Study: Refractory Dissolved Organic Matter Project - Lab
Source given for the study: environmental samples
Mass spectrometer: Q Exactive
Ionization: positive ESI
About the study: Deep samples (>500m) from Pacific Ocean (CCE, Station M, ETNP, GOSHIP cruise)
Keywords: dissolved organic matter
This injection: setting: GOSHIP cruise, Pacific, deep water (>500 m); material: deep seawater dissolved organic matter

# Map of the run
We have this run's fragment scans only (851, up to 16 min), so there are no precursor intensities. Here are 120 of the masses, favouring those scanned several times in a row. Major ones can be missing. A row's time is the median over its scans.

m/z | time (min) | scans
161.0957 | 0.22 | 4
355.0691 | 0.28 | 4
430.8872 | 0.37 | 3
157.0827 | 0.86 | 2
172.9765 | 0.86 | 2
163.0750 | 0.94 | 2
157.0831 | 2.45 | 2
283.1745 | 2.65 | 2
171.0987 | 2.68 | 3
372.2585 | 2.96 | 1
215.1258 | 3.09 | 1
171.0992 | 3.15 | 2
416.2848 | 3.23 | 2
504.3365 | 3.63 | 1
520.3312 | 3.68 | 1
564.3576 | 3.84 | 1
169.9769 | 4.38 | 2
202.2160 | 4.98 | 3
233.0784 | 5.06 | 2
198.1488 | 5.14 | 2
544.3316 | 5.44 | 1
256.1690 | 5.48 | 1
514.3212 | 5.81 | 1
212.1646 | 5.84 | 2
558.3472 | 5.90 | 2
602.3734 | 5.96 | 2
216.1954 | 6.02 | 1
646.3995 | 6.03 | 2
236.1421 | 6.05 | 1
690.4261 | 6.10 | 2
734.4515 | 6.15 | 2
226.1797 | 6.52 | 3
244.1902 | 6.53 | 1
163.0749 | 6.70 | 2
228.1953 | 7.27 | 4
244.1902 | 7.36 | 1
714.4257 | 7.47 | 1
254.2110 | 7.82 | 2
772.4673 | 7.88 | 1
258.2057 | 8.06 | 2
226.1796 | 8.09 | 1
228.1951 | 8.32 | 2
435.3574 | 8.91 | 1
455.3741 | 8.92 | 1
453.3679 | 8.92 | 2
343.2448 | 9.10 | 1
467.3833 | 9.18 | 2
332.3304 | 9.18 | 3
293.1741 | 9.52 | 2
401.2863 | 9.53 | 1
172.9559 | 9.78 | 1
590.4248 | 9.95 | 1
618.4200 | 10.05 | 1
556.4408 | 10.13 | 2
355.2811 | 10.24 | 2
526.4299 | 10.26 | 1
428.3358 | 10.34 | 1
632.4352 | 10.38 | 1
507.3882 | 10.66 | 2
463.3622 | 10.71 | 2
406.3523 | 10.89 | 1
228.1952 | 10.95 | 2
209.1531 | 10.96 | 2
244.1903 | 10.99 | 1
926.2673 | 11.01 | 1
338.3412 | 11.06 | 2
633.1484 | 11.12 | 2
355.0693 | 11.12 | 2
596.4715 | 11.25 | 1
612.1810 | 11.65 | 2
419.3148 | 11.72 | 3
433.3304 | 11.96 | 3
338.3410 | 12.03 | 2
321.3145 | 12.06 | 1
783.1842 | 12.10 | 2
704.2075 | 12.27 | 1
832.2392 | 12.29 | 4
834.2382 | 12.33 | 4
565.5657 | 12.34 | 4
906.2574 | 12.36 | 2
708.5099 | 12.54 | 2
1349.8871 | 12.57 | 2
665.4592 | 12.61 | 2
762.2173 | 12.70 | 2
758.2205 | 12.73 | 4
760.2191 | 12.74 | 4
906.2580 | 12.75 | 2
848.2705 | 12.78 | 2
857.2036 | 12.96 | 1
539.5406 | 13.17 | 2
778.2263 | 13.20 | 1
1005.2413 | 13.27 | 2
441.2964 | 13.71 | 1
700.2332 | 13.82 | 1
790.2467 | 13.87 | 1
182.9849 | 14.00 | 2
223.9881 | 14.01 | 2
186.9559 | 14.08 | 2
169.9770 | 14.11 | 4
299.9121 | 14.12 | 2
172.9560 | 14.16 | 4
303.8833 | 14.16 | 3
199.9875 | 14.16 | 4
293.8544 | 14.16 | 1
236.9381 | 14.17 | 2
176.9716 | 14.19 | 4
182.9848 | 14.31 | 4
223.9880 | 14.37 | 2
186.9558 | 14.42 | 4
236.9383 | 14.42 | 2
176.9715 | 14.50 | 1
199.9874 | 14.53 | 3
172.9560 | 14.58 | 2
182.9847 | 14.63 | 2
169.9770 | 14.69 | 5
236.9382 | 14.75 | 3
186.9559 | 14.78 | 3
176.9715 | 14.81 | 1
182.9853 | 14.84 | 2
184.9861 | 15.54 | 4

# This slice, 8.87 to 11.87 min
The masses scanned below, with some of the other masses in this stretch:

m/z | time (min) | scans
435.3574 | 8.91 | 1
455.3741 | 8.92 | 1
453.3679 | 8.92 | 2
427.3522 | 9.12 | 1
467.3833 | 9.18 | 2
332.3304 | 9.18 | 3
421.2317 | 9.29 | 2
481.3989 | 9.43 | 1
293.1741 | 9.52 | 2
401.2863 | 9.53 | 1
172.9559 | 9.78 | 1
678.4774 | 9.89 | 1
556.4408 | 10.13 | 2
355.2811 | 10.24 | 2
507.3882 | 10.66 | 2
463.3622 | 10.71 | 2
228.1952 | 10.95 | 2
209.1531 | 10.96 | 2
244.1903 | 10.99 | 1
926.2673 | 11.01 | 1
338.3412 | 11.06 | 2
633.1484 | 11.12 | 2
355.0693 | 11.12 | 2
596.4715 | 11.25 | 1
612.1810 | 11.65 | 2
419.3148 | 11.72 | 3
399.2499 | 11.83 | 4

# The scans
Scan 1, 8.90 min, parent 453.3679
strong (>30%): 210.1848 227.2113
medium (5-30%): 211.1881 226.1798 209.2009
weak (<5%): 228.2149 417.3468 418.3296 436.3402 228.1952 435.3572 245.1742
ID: Tentative composition C26H49N2O4+. Estimated probability 0.85.
Fragment ions:
  209.2009 = C13H25N2+
  210.1848 = C13H24NO+
  226.1798 = C13H24NO2+
  227.2113 = C13H27N2O+

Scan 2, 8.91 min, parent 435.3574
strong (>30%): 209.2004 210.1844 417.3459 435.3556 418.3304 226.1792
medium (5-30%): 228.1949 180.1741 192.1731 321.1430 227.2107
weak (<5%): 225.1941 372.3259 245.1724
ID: The ion is C26H47N2O3+. Estimated probability 0.99.
Fragment ions:
  180.1741 = C12H22N+
  192.1731 = C13H22N+
  209.2004 = C13H25N2+
  210.1844 = C13H24NO+
  225.1941 = C13H25N2O+
  226.1792 = C13H24NO2+
  227.2107 = C13H27N2O+
  228.1949 = C13H26NO2+
  417.3459 = C26H45N2O2+ loss of H2O
  418.3304 = C26H44NO3+ loss of NH3
  435.3556 = C26H47N2O3+ (precursor)

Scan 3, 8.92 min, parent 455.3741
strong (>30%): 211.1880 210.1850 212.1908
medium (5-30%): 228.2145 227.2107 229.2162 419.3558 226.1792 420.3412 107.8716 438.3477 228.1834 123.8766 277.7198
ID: Tentative composition C26H49N2O4+. What was isolated is the M+2 isotope of that ion.

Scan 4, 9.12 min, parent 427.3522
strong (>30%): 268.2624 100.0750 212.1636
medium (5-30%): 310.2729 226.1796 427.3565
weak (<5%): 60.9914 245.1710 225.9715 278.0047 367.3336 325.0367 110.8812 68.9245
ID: The ion is C24H47N2O4+. Estimated probability 0.95.
Fragment ions:
  60.9914 = CHO3+
  100.0750 = C5H10NO+
  212.1636 = C12H22NO2+
  226.1796 = C13H24NO2+
  268.2624 = C17H34NO+ loss of C7H13NO3
  310.2729 = C19H36NO2+ loss of C5H11NO2

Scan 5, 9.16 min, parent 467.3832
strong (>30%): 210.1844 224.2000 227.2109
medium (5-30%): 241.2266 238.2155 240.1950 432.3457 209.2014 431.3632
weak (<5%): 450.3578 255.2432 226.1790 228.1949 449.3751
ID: The ion is C27H51N2O4+. Estimated probability 0.94.
Fragment ions:
  210.1844 = C13H24NO+
  224.2000 = C14H26NO+
  226.1790 = C13H24NO2+
  227.2109 = C13H27N2O+
  238.2155 = C15H28NO+
  240.1950 = C14H26NO2+
  241.2266 = C14H29N2O+
  432.3457 = C27H46NO3+ loss of H2O + NH3

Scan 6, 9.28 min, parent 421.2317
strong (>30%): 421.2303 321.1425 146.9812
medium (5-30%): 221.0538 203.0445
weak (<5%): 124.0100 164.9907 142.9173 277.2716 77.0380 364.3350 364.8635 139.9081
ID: Likely formula C18H39O7P ([M+Na]+, ion C18H39NaO7P+). Estimated probability 0.99. Class: Organic phosphoric acids and derivatives.
Chance of each structure for C18H39O7P [M+Na]+:
  Tri(butoxyethyl)phosphate, CCCCOCCOP(=O)(OCCOCCCC)OCCOCCCC: 17%
  something else: 83%
Fragment ions:
  146.9812 = C2H5NaO4P+
  221.0538 = C6H15NaO5P+
  321.1425 = C12H27NaO6P+ loss of C6H12O
  421.2303 = C18H39NaO7P+ (precursor)

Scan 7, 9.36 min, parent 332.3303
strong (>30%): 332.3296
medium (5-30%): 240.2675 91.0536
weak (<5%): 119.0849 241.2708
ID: [M]+ of C23H42N: Benzyl-dimethyl-tetradecylammonium, CCCCCCCCCCCCCC[N+](C)(C)Cc1ccccc1, or an isomer much like it. Estimated probability 0.97. Class: Benzene and substituted derivatives.
Fragment ions:
  91.0536 = C7H7+
  119.0849 = C9H11+
  240.2675 = C16H34N+ loss of C7H8
  332.3296 = C23H42N+ (precursor)

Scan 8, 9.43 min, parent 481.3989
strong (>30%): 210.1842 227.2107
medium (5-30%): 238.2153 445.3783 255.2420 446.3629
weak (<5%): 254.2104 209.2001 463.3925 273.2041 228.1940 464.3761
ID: The ion is C28H53N2O4+. Estimated probability 0.99.
Fragment ions:
  210.1842 = C13H24NO+
  227.2107 = C13H27N2O+
  238.2153 = C15H28NO+
  255.2420 = C15H31N2O+
  445.3783 = C28H49N2O2+ loss of 2 H2O

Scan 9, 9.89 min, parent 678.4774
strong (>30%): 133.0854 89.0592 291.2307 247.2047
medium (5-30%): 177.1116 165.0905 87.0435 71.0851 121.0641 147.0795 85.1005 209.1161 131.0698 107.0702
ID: The ion is C35H68NO11+. Estimated probability 0.99.
Fragment ions:
  71.0851 = C5H11+
  85.1005 = C6H13+
  87.0435 = C4H7O2+
  89.0592 = C4H9O2+
  107.0702 = C4H11O3+
  121.0641 = C8H9O+
  131.0698 = C6H11O3+
  133.0854 = C6H13O3+
  147.0795 = C10H11O+
  165.0905 = C10H13O2+
  177.1116 = C8H17O4+
  209.1161 = C12H17O3+
  247.2047 = C17H27O+
  291.2307 = C19H31O2+

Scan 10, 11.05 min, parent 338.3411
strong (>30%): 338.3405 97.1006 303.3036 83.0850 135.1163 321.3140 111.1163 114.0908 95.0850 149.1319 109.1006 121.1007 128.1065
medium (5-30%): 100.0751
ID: FA 22:1 amide, C22H43NO, [M+H]+ (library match). The chain is known only by its carbons and double bonds.
Fragment ions:
  83.0850 = C6H11+
  95.0850 = C7H11+
  97.1006 = C7H13+
  100.0751 = C5H10NO+
  109.1006 = C8H13+
  111.1163 = C8H15+
  114.0908 = C6H12NO+
  121.1007 = C9H13+
  128.1065 = C7H14NO+
  135.1163 = C10H15+
  149.1319 = C11H17+
  303.3036 = C22H39+ loss of H2O + NH3
  321.3140 = C22H41O+ loss of NH3
  338.3405 = C22H44NO+ (precursor)

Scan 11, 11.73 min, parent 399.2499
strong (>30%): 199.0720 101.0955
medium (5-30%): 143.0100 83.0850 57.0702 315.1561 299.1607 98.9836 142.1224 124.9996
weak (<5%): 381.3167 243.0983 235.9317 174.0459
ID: [M+H]+ of C18H39O7P, probably Tri(butoxyethyl)phosphate, CCCCOCCOP(=O)(OCCOCCCC)OCCOCCCC. Estimated probability 0.87. Class: Organic phosphoric acids and derivatives.
Chance of each structure for C18H39O7P [M+H]+:
  Tri(butoxyethyl)phosphate, CCCCOCCOP(=O)(OCCOCCCC)OCCOCCCC: 87%
  something else: 13%
Fragment ions:
  57.0702 = C4H9+
  83.0850 = C6H11+
  98.9836 = H4O4P+
  101.0955 = C6H13O+
  124.9996 = C2H6O4P+
  143.0100 = C2H8O5P+
  199.0720 = C6H16O5P+
  243.0983 = C8H20O6P+ loss of C10H20O
  299.1607 = C12H28O6P+ loss of C6H12O
  315.1561 = C12H28O7P+ loss of C6H12

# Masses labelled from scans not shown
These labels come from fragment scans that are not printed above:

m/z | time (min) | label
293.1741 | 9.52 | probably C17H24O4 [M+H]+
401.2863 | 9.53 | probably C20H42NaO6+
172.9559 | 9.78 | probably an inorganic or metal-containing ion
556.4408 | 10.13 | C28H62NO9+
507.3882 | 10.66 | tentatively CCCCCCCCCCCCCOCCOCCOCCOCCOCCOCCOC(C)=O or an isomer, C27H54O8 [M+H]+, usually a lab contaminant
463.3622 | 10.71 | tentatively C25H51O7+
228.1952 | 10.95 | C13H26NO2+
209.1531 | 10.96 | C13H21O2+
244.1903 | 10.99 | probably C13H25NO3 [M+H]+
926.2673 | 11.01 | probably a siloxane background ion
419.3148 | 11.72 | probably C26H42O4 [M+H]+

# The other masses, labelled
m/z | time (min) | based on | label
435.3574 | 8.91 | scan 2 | C26H47N2O3+
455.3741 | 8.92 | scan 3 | perhaps an isotope peak of C26H49N2O4+
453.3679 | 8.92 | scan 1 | tentatively C26H49N2O4+
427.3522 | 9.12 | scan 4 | C24H47N2O4+
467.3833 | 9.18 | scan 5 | C27H51N2O4+
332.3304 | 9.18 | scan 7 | Benzyl-dimethyl-tetradecylammonium or an isomer, C23H42N [M]+, usually a lab contaminant
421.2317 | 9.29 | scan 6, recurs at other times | probably C18H39O7P [M+Na]+ (perhaps background, or a peak's tail)
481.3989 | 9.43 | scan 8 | C28H53N2O4+
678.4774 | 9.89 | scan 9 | C35H68NO11+
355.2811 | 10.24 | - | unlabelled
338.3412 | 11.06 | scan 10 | putatively FA 22:1 amide, C22H43NO [M+H]+, usually a lab contaminant
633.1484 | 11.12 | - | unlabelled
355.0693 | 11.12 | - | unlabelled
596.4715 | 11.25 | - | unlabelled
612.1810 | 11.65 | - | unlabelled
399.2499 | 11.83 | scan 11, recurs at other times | likely Tri(butoxyethyl)phosphate, C18H39O7P [M+H]+, usually a lab contaminant (perhaps background, or a peak's tail)